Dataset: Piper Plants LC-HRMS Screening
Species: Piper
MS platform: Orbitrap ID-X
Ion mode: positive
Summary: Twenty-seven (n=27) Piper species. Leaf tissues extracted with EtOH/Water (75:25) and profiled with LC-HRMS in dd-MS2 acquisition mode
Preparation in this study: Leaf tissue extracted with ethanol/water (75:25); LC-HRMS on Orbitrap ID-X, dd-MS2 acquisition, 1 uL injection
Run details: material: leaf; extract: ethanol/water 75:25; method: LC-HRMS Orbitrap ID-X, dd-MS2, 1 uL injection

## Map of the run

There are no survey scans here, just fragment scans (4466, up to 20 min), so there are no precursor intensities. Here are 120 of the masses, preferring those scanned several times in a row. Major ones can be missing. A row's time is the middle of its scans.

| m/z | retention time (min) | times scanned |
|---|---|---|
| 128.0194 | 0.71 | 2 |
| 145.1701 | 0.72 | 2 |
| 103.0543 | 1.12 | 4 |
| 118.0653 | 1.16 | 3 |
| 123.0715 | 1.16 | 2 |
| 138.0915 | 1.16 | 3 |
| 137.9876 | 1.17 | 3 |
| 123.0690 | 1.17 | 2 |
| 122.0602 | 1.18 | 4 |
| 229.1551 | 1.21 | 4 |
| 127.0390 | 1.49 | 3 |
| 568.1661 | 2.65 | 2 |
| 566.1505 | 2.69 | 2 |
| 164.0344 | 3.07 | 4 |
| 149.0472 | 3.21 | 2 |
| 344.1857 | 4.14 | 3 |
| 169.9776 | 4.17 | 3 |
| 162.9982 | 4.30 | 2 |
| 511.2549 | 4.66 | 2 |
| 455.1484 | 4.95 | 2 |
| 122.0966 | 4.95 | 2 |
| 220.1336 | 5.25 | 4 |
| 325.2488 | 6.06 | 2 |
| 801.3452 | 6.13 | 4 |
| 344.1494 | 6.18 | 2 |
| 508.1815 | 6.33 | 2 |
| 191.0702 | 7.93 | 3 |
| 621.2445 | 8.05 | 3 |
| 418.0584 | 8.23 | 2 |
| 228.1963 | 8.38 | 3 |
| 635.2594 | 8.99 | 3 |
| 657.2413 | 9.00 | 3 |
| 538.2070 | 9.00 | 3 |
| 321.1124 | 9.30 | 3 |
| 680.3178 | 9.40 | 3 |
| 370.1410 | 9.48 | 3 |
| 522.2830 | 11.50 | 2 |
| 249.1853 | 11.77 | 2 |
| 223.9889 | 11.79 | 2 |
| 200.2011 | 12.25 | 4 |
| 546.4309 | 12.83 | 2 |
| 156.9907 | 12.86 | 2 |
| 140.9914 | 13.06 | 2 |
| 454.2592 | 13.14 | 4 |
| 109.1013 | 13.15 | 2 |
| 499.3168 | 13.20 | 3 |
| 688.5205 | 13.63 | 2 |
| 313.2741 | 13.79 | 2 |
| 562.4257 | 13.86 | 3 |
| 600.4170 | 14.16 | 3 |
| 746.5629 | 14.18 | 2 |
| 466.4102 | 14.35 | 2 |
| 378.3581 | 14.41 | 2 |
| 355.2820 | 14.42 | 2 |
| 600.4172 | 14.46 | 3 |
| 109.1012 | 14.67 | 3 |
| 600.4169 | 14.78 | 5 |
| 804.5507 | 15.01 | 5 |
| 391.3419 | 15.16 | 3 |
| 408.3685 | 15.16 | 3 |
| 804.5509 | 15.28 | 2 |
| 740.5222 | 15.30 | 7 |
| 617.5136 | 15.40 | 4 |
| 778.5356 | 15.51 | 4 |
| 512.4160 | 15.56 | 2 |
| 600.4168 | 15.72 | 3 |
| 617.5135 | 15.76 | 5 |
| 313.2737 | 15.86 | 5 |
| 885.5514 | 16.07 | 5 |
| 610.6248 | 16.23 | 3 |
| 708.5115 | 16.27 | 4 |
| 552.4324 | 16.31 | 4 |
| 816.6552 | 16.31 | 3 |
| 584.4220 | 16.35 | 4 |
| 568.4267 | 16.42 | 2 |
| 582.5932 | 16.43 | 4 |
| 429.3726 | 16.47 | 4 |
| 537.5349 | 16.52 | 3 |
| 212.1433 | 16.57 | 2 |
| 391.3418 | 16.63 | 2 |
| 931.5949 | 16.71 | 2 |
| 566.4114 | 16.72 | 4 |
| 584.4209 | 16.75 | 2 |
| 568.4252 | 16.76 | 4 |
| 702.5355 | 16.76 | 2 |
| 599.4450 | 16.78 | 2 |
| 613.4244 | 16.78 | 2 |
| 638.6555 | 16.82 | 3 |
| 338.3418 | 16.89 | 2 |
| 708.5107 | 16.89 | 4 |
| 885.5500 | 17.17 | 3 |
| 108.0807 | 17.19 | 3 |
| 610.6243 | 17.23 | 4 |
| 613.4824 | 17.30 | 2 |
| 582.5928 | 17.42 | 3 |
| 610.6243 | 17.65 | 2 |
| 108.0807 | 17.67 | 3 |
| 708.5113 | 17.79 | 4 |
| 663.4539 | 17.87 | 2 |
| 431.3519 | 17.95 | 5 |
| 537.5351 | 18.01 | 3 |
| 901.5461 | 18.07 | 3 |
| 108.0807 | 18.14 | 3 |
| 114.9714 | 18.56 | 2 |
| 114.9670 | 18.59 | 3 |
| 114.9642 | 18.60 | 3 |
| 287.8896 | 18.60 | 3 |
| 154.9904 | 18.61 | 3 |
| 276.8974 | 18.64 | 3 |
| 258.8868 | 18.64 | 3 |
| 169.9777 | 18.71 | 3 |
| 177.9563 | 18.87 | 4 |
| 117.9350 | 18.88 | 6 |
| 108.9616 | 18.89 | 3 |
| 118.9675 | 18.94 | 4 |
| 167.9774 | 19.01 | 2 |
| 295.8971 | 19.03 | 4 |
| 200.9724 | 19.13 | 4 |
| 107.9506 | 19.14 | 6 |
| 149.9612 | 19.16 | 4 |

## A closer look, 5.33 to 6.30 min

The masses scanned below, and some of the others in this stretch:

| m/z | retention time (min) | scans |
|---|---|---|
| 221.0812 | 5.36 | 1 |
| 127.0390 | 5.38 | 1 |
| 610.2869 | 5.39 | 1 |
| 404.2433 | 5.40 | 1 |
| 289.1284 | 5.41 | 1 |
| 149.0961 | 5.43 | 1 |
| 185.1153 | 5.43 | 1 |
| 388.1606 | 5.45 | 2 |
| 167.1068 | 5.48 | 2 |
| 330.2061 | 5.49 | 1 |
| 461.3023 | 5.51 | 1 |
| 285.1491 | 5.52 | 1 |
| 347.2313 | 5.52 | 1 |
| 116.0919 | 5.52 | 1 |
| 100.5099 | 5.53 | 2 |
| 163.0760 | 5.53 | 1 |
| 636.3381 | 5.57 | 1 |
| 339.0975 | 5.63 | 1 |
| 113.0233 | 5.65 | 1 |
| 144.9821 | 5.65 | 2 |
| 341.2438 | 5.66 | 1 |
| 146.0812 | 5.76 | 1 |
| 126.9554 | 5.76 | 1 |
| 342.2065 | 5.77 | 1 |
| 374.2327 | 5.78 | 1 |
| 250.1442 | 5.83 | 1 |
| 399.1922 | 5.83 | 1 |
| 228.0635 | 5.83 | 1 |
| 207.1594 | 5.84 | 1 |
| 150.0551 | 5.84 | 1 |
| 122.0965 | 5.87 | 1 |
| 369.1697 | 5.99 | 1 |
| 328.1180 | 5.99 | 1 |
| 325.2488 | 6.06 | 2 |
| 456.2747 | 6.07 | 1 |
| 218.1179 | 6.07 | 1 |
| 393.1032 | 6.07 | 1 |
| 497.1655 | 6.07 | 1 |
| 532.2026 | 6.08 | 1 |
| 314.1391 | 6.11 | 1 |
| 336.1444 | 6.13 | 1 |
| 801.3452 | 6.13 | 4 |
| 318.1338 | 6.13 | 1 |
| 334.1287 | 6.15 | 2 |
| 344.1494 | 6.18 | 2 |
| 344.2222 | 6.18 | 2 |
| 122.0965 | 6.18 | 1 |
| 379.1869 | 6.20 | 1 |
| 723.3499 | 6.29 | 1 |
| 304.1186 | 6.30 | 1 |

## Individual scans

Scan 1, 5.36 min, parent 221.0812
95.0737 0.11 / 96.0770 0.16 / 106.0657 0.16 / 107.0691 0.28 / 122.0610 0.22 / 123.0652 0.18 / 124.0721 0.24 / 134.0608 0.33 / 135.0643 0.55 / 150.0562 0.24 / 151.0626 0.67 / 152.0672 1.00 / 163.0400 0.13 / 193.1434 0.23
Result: Tentative composition C12H13O4+. Another ion of the same compound would help confirm this. Some main peaks are unassigned, so the spectrum may be mixed.

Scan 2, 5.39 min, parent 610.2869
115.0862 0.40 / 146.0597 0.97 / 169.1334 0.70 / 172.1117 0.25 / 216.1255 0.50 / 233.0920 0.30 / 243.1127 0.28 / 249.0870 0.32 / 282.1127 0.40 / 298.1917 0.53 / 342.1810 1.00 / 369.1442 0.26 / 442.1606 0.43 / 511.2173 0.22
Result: Likely formula C31H39N5O8 ([M+H]+, ion C31H40N5O8+).
Ranked candidates for C31H39N5O8 [M+H]+: CC(C)C(N)C(=O)N1CCCC1C(=O)NC1C(=O)NC(CO)C(=O)NC(C(=O)O)Cc2ccc(cc2)OC1c1ccccc1 (in silico) (0.11) | other (0.89)
Peak formulas, by exact mass: 115.0862 C5H11N2O+ | 146.0597 C9H8NO+ | 169.1334 C9H17N2O+ | 172.1117 C12H14N+ | 216.1255 C13H16N2O+• | 233.0920 C12H13N2O3+ | 243.1127 C14H15N2O2+ | 249.0870 C12H13N2O4+ | 282.1127 C17H16NO3+ | 298.1917 C18H24N3O+ | 342.1810 C19H24N3O3+ | 369.1442 C20H21N2O5+ | 442.1606 C22H24N3O7+ loss of C9H16N2O | 511.2173 C26H31N4O7+ loss of C5H9NO

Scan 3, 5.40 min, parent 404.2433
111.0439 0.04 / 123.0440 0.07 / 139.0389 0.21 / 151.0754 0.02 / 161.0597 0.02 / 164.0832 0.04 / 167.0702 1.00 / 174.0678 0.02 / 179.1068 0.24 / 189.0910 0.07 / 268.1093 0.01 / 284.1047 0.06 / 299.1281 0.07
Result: Tentative formulas, best first: C23H34NO5+ 0.89. Under C23H34NO5+: peaks explained: 189.0910 C12H13O2+, 179.1068 C11H15O2+, 167.0702 C9H11O3+, 139.0389 C7H7O3+, 123.0440 C7H7O2+, 111.0439 C6H7O2+.

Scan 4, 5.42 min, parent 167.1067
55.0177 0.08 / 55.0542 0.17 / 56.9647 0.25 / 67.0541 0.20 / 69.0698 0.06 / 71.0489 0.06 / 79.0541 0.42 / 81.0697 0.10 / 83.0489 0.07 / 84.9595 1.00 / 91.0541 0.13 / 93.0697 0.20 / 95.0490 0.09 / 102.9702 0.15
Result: Ion formula C10H15O2+; adduct and structure open. Some main peaks are unassigned, so the spectrum may be mixed.

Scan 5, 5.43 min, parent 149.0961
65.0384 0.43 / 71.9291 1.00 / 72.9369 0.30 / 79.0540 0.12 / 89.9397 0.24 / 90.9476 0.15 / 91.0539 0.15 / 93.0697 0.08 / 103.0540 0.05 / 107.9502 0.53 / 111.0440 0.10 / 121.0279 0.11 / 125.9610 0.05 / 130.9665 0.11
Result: Ion formula C10H13O+; adduct and structure open. Some main peaks are unassigned, so the spectrum may be mixed.

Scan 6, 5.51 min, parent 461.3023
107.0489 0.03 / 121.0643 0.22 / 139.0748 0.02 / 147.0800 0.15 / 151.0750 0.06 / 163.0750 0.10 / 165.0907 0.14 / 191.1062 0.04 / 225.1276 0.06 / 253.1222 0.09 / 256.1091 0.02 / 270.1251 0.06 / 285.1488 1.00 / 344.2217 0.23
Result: Tentative formulas, best first: C26H41N2O5+ 0.26.

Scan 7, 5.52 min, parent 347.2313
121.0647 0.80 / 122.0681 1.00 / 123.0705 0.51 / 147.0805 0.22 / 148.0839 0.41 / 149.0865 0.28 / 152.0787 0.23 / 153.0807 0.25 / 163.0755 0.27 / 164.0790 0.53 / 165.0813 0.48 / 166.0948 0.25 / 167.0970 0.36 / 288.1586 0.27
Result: Low-mass fragments fit 121.0647 C8H9O+.

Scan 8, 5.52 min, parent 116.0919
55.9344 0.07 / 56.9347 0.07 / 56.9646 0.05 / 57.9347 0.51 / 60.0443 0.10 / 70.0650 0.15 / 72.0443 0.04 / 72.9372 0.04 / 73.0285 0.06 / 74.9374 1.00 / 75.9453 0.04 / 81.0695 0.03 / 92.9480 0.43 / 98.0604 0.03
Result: Not annotated.

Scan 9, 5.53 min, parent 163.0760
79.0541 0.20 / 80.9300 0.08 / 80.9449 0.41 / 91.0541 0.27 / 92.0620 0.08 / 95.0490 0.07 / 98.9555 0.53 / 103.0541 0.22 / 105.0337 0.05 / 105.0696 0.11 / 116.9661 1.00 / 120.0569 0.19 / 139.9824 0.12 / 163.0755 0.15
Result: Ion formula C10H11O2+; adduct and structure open. Some main peaks are unassigned, so the spectrum may be mixed.

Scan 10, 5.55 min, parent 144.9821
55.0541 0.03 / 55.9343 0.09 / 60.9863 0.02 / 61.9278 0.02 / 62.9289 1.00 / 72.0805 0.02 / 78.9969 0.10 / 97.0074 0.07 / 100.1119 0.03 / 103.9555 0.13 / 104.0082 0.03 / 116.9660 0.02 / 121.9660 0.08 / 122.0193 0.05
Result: Reads as inorganic or metal-containing ion.

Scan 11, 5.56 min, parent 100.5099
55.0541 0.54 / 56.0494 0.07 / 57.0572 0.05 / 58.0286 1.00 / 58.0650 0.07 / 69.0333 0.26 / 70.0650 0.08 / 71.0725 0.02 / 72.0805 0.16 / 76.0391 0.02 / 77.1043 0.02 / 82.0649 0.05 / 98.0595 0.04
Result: No annotation.

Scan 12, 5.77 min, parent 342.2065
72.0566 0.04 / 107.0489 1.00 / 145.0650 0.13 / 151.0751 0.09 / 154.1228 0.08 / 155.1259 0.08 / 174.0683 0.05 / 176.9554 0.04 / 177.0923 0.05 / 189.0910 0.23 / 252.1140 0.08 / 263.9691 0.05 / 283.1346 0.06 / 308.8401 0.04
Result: Ion formula C21H28NO3+; adduct and structure open.
Ranked candidates for C21H28NO3 [M]+: CC[N+]1(C)CCc2cc(OC)c(OC)cc2C1Cc1ccc(O)cc1 (0.19) | other (0.81)
Peak formulas, by exact mass: 107.0489 C7H7O+ | 145.0650 C10H9O+ loss of C11H19NO2 | 151.0751 C9H11O2+ loss of C12H17NO | 154.1228 C9H16NO+ loss of C12H12O2 | 189.0910 C12H13O2+ loss of C9H15NO

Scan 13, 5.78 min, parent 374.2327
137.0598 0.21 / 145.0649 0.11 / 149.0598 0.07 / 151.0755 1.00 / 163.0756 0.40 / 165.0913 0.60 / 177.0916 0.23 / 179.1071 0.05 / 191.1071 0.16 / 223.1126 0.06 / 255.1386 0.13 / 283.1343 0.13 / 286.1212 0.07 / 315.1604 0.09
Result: Ion formula C22H32NO4+; adduct and structure open. Class: Stilbenes.
Peak formulas, by exact mass: 137.0598 C8H9O2+ | 145.0649 C10H9O+ | 149.0598 C9H9O2+ | 151.0755 C9H11O2+ | 163.0756 C10H11O2+ | 165.0913 C10H13O2+ | 177.0916 C11H13O2+ loss of C11H19NO2 | 179.1071 C11H15O2+ loss of C11H17NO2 | 191.1071 C12H15O2+ loss of C10H17NO2 | 255.1386 C17H19O2+ loss of C5H13NO2

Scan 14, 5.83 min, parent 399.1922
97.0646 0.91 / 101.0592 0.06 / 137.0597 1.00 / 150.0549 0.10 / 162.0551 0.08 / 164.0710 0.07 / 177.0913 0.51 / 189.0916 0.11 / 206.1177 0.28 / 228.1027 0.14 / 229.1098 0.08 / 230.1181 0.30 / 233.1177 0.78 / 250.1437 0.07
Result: Likely formula C22H26N2O5 ([M+H]+, ion C22H27N2O5+). Class: Benzene and substituted derivatives.
Peak formulas, by exact mass: 97.0646 C6H9O+ | 101.0592 C5H9O2+ | 137.0597 C8H9O2+ | 150.0549 C8H8NO2+ | 162.0551 C9H8NO2+ | 164.0710 C9H10NO2+ | 177.0913 C11H13O2+ | 189.0916 C12H13O2+ | 206.1177 C12H16NO2+ loss of C10H11NO3 | 230.1181 C14H16NO2+ loss of C8H11NO3 | 233.1177 C14H17O3+ loss of C8H10N2O2 | 250.1437 C14H20NO3+ loss of C8H7NO2

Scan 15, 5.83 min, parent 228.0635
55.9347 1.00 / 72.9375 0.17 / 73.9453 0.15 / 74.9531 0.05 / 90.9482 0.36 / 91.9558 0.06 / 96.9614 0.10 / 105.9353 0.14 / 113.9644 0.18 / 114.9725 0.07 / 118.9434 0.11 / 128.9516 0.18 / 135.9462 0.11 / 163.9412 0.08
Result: Reads as iron adduct ion (FeC10H20S+).

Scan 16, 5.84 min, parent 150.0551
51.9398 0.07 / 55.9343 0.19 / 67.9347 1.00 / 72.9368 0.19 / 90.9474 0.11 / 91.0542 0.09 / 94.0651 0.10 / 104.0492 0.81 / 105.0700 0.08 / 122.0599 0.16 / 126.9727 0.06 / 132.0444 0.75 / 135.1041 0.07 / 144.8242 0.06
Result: Tentative composition C8H8NO2+. This spectrum alone may not be enough to confirm it.
Ranked candidates for C8H7NO2 [M+H]+: 5,6-Dihydroxyindole, Oc1cc2cc[nH]c2cc1O (0.21) | other (0.79)
Peak formulas, by exact mass: 91.0542 C7H7+ loss of CHNO2 | 94.0651 C6H8N+ loss of C2O2 | 104.0492 C7H6N+ loss of CH2O2 | 122.0599 C7H8NO+ loss of CO | 132.0444 C8H6NO+ loss of H2O

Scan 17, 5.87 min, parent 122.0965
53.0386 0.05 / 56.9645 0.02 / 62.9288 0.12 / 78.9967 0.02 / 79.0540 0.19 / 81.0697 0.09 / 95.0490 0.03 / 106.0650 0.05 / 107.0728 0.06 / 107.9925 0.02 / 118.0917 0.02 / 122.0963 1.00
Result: Ion formula C8H12N+; adduct and structure open. Class: Pyridines and derivatives.
Peak formulas, by exact mass: 53.0386 C4H5+ loss of C4H7N | 79.0540 C6H7+ loss of C2H5N | 81.0697 C6H9+ loss of C2H3N | 106.0650 C7H8N+ loss of CH4 | 107.0728 C7H9N+• | 122.0963 precursor

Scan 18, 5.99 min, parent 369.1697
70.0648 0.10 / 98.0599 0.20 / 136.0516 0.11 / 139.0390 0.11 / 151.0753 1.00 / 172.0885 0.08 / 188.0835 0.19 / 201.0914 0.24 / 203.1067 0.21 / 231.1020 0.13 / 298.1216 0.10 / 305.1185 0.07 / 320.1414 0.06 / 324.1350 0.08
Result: Low-mass fragments fit 151.0753 C9H11O2+, 139.0390 C7H7O3+, 98.0599 C5H8NO+, 70.0648 C4H8N+.

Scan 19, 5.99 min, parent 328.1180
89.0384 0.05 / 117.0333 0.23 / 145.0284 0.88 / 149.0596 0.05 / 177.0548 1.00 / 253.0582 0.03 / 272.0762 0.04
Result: Ion formula C18H18NO5+; adduct and structure open.
Peak formulas, by exact mass: 89.0384 C7H5+ | 117.0333 C8H5O+ | 145.0284 C9H5O2+ loss of C9H13NO3 | 149.0596 C9H9O2+ loss of C9H9NO3 | 177.0548 C10H9O3+ loss of C8H9NO2

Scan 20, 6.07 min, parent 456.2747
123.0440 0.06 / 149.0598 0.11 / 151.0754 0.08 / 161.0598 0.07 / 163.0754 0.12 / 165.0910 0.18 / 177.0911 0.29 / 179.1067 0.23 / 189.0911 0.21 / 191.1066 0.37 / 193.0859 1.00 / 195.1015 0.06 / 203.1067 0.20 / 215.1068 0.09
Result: Ion formula C27H38NO5+; adduct and structure open.
Peak formulas, by exact mass: 123.0440 C7H7O2+ | 149.0598 C9H9O2+ | 151.0754 C9H11O2+ | 161.0598 C10H9O2+ | 163.0754 C10H11O2+ | 165.0910 C10H13O2+ | 177.0911 C11H13O2+ | 179.1067 C11H15O2+ | 189.0911 C12H13O2+ | 191.1066 C12H15O2+ | 193.0859 C11H13O3+ | 195.1015 C11H15O3+ | 203.1067 C13H15O2+ | 215.1068 C14H15O2+

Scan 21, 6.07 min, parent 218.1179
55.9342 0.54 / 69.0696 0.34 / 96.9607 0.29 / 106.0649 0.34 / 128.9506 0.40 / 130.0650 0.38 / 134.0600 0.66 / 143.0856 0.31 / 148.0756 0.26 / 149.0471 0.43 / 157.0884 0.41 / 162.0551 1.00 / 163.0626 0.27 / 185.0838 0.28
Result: Likely formula C13H15NO2 ([M+H]+, ion C13H16NO2+).
Peak formulas, by exact mass: 69.0696 C5H9+ loss of C8H7NO2 | 106.0649 C7H8N+ loss of C6H8O2 | 130.0650 C9H8N+ loss of C4H8O2 | 134.0600 C8H8NO+ loss of C5H8O | 143.0856 C11H11+ loss of C2H5NO2 | 148.0756 C9H10NO+ loss of C4H6O | 149.0471 C8H7NO2+• | 157.0884 C11H11N+• | 162.0551 C9H8NO2+ loss of C4H8 | 163.0626 C9H9NO2+• | 185.0838 C12H11NO+•

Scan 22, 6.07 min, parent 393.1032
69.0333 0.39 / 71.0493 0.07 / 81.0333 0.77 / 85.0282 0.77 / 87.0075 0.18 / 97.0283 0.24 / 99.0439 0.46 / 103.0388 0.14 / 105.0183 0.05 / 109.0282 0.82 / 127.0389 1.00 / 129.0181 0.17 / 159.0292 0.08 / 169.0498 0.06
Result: Ion formula C15H21O12+; adduct and structure open.
Peak formulas, by exact mass: 69.0333 C4H5O+ | 71.0493 C4H7O+ | 81.0333 C5H5O+ | 85.0282 C4H5O2+ | 87.0075 C3H3O3+ | 97.0283 C5H5O2+ | 99.0439 C5H7O2+ | 103.0388 C4H7O3+ | 105.0183 C3H5O4+ | 109.0282 C6H5O2+ | 127.0389 C6H7O3+ | 129.0181 C5H5O4+ | 159.0292 C6H7O5+ | 169.0498 C8H9O4+

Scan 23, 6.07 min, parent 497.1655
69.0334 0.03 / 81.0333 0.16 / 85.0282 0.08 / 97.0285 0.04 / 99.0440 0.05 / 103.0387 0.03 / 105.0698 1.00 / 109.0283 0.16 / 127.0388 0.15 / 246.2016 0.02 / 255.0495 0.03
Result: Ion formula C23H29O12+; adduct and structure open.
Peak formulas, by exact mass: 81.0333 C5H5O+ | 85.0282 C4H5O2+ | 97.0285 C5H5O2+ | 99.0440 C5H7O2+ | 105.0698 C8H9+ | 109.0283 C6H5O2+ | 127.0388 C6H7O3+

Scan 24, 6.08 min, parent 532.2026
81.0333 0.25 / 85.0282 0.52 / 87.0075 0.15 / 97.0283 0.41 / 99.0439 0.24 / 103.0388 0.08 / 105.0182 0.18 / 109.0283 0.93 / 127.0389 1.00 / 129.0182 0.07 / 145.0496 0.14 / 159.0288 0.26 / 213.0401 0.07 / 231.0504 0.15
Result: Likely formula C23H30O13 ([M+NH4]+, ion C23H34NO13+).
Peak formulas, by exact mass: 81.0333 C5H5O+ | 85.0282 C4H5O2+ | 87.0075 C3H3O3+ | 97.0283 C5H5O2+ | 99.0439 C5H7O2+ | 103.0388 C4H7O3+ | 105.0182 C3H5O4+ | 109.0283 C6H5O2+ | 127.0389 C6H7O3+ | 129.0182 C5H5O4+ | 145.0496 C6H9O4+ | 159.0288 C6H7O5+ | 231.0504 C9H11O7+

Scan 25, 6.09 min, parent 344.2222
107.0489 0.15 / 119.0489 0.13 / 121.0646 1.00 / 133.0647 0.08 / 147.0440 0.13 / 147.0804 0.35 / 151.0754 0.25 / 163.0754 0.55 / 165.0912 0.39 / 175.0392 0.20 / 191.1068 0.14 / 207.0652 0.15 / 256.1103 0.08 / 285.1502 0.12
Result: Tentative composition C21H30NO3+.
Peak formulas, by exact mass: 107.0489 C7H7O+ | 119.0489 C8H7O+ | 121.0646 C8H9O+ | 133.0647 C9H9O+ | 147.0440 C9H7O2+ loss of C12H23NO | 147.0804 C10H11O+ loss of C11H19NO2 | 151.0754 C9H11O2+ loss of C12H19NO | 163.0754 C10H11O2+ loss of C11H19NO | 165.0912 C10H13O2+ loss of C11H17NO | 175.0392 C10H7O3+ loss of C11H23N | 191.1068 C12H15O2+ loss of C9H15NO

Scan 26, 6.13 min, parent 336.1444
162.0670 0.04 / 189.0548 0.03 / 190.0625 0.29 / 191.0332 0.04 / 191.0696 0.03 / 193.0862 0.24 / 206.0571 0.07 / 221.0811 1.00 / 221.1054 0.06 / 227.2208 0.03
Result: Ion formula C17H22NO6+; adduct and structure open. Class: Cinnamic acids and derivatives.
Peak formulas, by exact mass: 190.0625 C11H10O3+• | 193.0862 C11H13O3+ loss of C6H9NO3 | 221.0811 C12H13O4+ loss of C5H9NO2

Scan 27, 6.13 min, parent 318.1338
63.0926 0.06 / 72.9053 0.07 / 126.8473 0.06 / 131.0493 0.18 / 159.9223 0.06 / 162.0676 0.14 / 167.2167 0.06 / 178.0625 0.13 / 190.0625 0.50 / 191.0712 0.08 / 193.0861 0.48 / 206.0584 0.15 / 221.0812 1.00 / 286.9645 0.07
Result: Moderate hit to Piperlongumine, COc1cc(C=CC(=O)N2CCC=CC2=O)cc(OC)c1OC; C17H19NO5 as [M+H]+. The formula is firmer than the structure. (Phenylpropanoids and polyketides / Cinnamic acids and derivatives).
Peak formulas, by exact mass: 162.0676 C10H10O2+• | 178.0625 C10H10O3+• | 190.0625 C11H10O3+• | 193.0861 C11H13O3+ loss of C6H7NO2 | 221.0812 C12H13O4+ loss of C5H7NO

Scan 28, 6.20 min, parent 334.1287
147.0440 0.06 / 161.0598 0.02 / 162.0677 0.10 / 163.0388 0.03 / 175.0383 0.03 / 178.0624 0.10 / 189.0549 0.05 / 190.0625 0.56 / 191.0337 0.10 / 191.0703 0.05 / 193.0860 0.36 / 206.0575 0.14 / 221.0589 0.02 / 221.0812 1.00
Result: Ion formula C17H20NO6+; adduct and structure open. Class: Cinnamic acids and derivatives.
Peak formulas, by exact mass: 147.0440 C9H7O2+ loss of C8H13NO4 | 178.0624 C10H10O3+• | 189.0549 C11H9O3+ loss of C6H11NO3 | 190.0625 C11H10O3+• | 191.0337 C10H7O4+ loss of C7H13NO2 | 191.0703 C11H11O3+ loss of C6H9NO3 | 193.0860 C11H13O3+ loss of C6H7NO3 | 206.0575 C11H10O4+• | 221.0812 C12H13O4+ loss of C5H7NO2

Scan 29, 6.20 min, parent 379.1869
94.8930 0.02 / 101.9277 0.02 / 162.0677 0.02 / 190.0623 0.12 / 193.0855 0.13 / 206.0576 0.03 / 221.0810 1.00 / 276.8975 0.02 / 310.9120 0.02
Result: Likely formula C19H26N2O6 ([M+H]+, ion C19H27N2O6+).
Ranked candidates for C19H26N2O6 [M+H]+: CCOC(=O)N1CCN(C(=O)C=Cc2cc(OC)c(OC)c(OC)c2)CC1 (0.13) | other (0.87)
Peak formulas, by exact mass: 190.0623 C11H10O3+• | 193.0855 C11H13O3+ loss of C8H14N2O3 | 221.0810 C12H13O4+ loss of C7H14N2O2

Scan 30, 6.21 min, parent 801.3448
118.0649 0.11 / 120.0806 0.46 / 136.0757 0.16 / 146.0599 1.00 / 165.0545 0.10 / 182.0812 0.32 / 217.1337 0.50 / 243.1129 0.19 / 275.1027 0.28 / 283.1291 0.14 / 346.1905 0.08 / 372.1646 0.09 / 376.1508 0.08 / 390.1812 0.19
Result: Low-mass fragments fit 136.0757 C8H10NO+, 120.0806 C8H10N+, 118.0649 C8H8N+.

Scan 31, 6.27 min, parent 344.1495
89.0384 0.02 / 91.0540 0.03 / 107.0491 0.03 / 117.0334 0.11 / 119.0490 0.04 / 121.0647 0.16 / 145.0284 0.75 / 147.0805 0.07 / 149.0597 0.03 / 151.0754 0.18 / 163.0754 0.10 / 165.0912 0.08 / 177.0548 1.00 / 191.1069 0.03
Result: Level 3: C19H21NO5 | [M+H]+ | n-feruloyl-3-methoxytyramine or isomer | c1(OC)cc(CCN=C(O)C=Cc2ccc(O)c(OC)c2)ccc1O. Class: Phenylpropanoids and polyketides > Cinnamic acids and derivatives.
Peak formulas, by exact mass: 117.0334 C8H5O+ | 119.0490 C8H7O+ | 145.0284 C9H5O2+ loss of C10H17NO3 | 149.0597 C9H9O2+ loss of C10H13NO3 | 151.0754 C9H11O2+ loss of C10H11NO3 | 177.0548 C10H9O3+ loss of C9H13NO2

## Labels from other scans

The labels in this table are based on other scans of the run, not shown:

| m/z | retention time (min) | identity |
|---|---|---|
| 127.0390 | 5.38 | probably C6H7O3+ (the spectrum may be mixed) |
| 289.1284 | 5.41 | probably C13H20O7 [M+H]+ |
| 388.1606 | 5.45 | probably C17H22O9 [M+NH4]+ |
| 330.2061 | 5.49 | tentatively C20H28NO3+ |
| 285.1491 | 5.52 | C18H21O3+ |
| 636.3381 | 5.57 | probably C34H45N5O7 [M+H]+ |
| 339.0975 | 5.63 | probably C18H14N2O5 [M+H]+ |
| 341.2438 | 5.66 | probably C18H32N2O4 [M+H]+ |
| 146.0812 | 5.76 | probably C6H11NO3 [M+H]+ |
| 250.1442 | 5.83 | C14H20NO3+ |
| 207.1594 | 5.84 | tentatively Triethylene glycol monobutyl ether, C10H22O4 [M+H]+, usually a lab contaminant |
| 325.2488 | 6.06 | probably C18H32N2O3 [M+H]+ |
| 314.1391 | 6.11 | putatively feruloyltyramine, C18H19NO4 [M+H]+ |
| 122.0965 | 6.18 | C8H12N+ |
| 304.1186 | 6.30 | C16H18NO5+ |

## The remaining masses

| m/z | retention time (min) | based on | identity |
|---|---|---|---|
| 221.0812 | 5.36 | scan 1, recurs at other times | tentatively C12H13O4+ (the spectrum may be mixed) (perhaps background, or a peak's tail) |
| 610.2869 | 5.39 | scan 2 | probably C31H39N5O8 [M+H]+ |
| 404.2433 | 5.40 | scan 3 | not assigned |
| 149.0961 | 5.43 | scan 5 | probably C10H13O+ (the spectrum may be mixed) |
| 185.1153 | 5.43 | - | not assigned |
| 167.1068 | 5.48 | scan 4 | probably C10H15O2+ (the spectrum may be mixed) |
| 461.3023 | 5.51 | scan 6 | not assigned |
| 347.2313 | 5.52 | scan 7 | not assigned |
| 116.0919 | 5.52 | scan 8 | not assigned |
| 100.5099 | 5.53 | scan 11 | not assigned |
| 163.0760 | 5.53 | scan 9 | probably C10H11O2+ (the spectrum may be mixed) |
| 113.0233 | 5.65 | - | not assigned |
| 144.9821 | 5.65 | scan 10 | probably an inorganic or metal-containing ion |
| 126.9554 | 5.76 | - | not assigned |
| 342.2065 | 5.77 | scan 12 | C21H28NO3+ |
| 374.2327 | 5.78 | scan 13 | C22H32NO4+ |
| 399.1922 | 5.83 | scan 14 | probably C22H26N2O5 [M+H]+ |
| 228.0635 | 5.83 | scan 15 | probably an iron adduct ion |
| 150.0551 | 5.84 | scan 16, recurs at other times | tentatively C8H8NO2+ (perhaps background, or a peak's tail) |
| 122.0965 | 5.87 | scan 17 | C8H12N+ |
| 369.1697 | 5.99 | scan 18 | not assigned |
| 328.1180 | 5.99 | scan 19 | C18H18NO5+ |
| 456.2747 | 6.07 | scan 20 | C27H38NO5+ |
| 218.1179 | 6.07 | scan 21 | probably C13H15NO2 [M+H]+ |
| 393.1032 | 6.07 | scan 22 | C15H21O12+ |
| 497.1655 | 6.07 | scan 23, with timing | probably [M+H-H2O]+ of the molecule that gives 532.2026 (C23H30O13) |
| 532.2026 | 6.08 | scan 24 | probably C23H30O13 [M+NH4]+ |
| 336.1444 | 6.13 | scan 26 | C17H22NO6+ |
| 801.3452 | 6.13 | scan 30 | not assigned |
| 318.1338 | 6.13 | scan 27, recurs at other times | tentatively Piperlongumine or an isomer, C17H19NO5 [M+H]+ (perhaps background, or a peak's tail) |
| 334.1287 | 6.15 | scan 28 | C17H20NO6+ |
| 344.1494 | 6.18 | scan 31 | tentatively n-feruloyl-3-methoxytyramine or an isomer, C19H21NO5 [M+H]+ |
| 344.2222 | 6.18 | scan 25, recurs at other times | tentatively C21H30NO3+ (perhaps background, or a peak's tail) |
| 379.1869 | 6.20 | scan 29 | probably C19H26N2O6 [M+H]+ |
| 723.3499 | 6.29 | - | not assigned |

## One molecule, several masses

- At 6.08 min, 2 masses probably come from one molecule, C23H30O13: 532.2026 [M+NH4]+ and 497.1655 [M+H-H2O]+.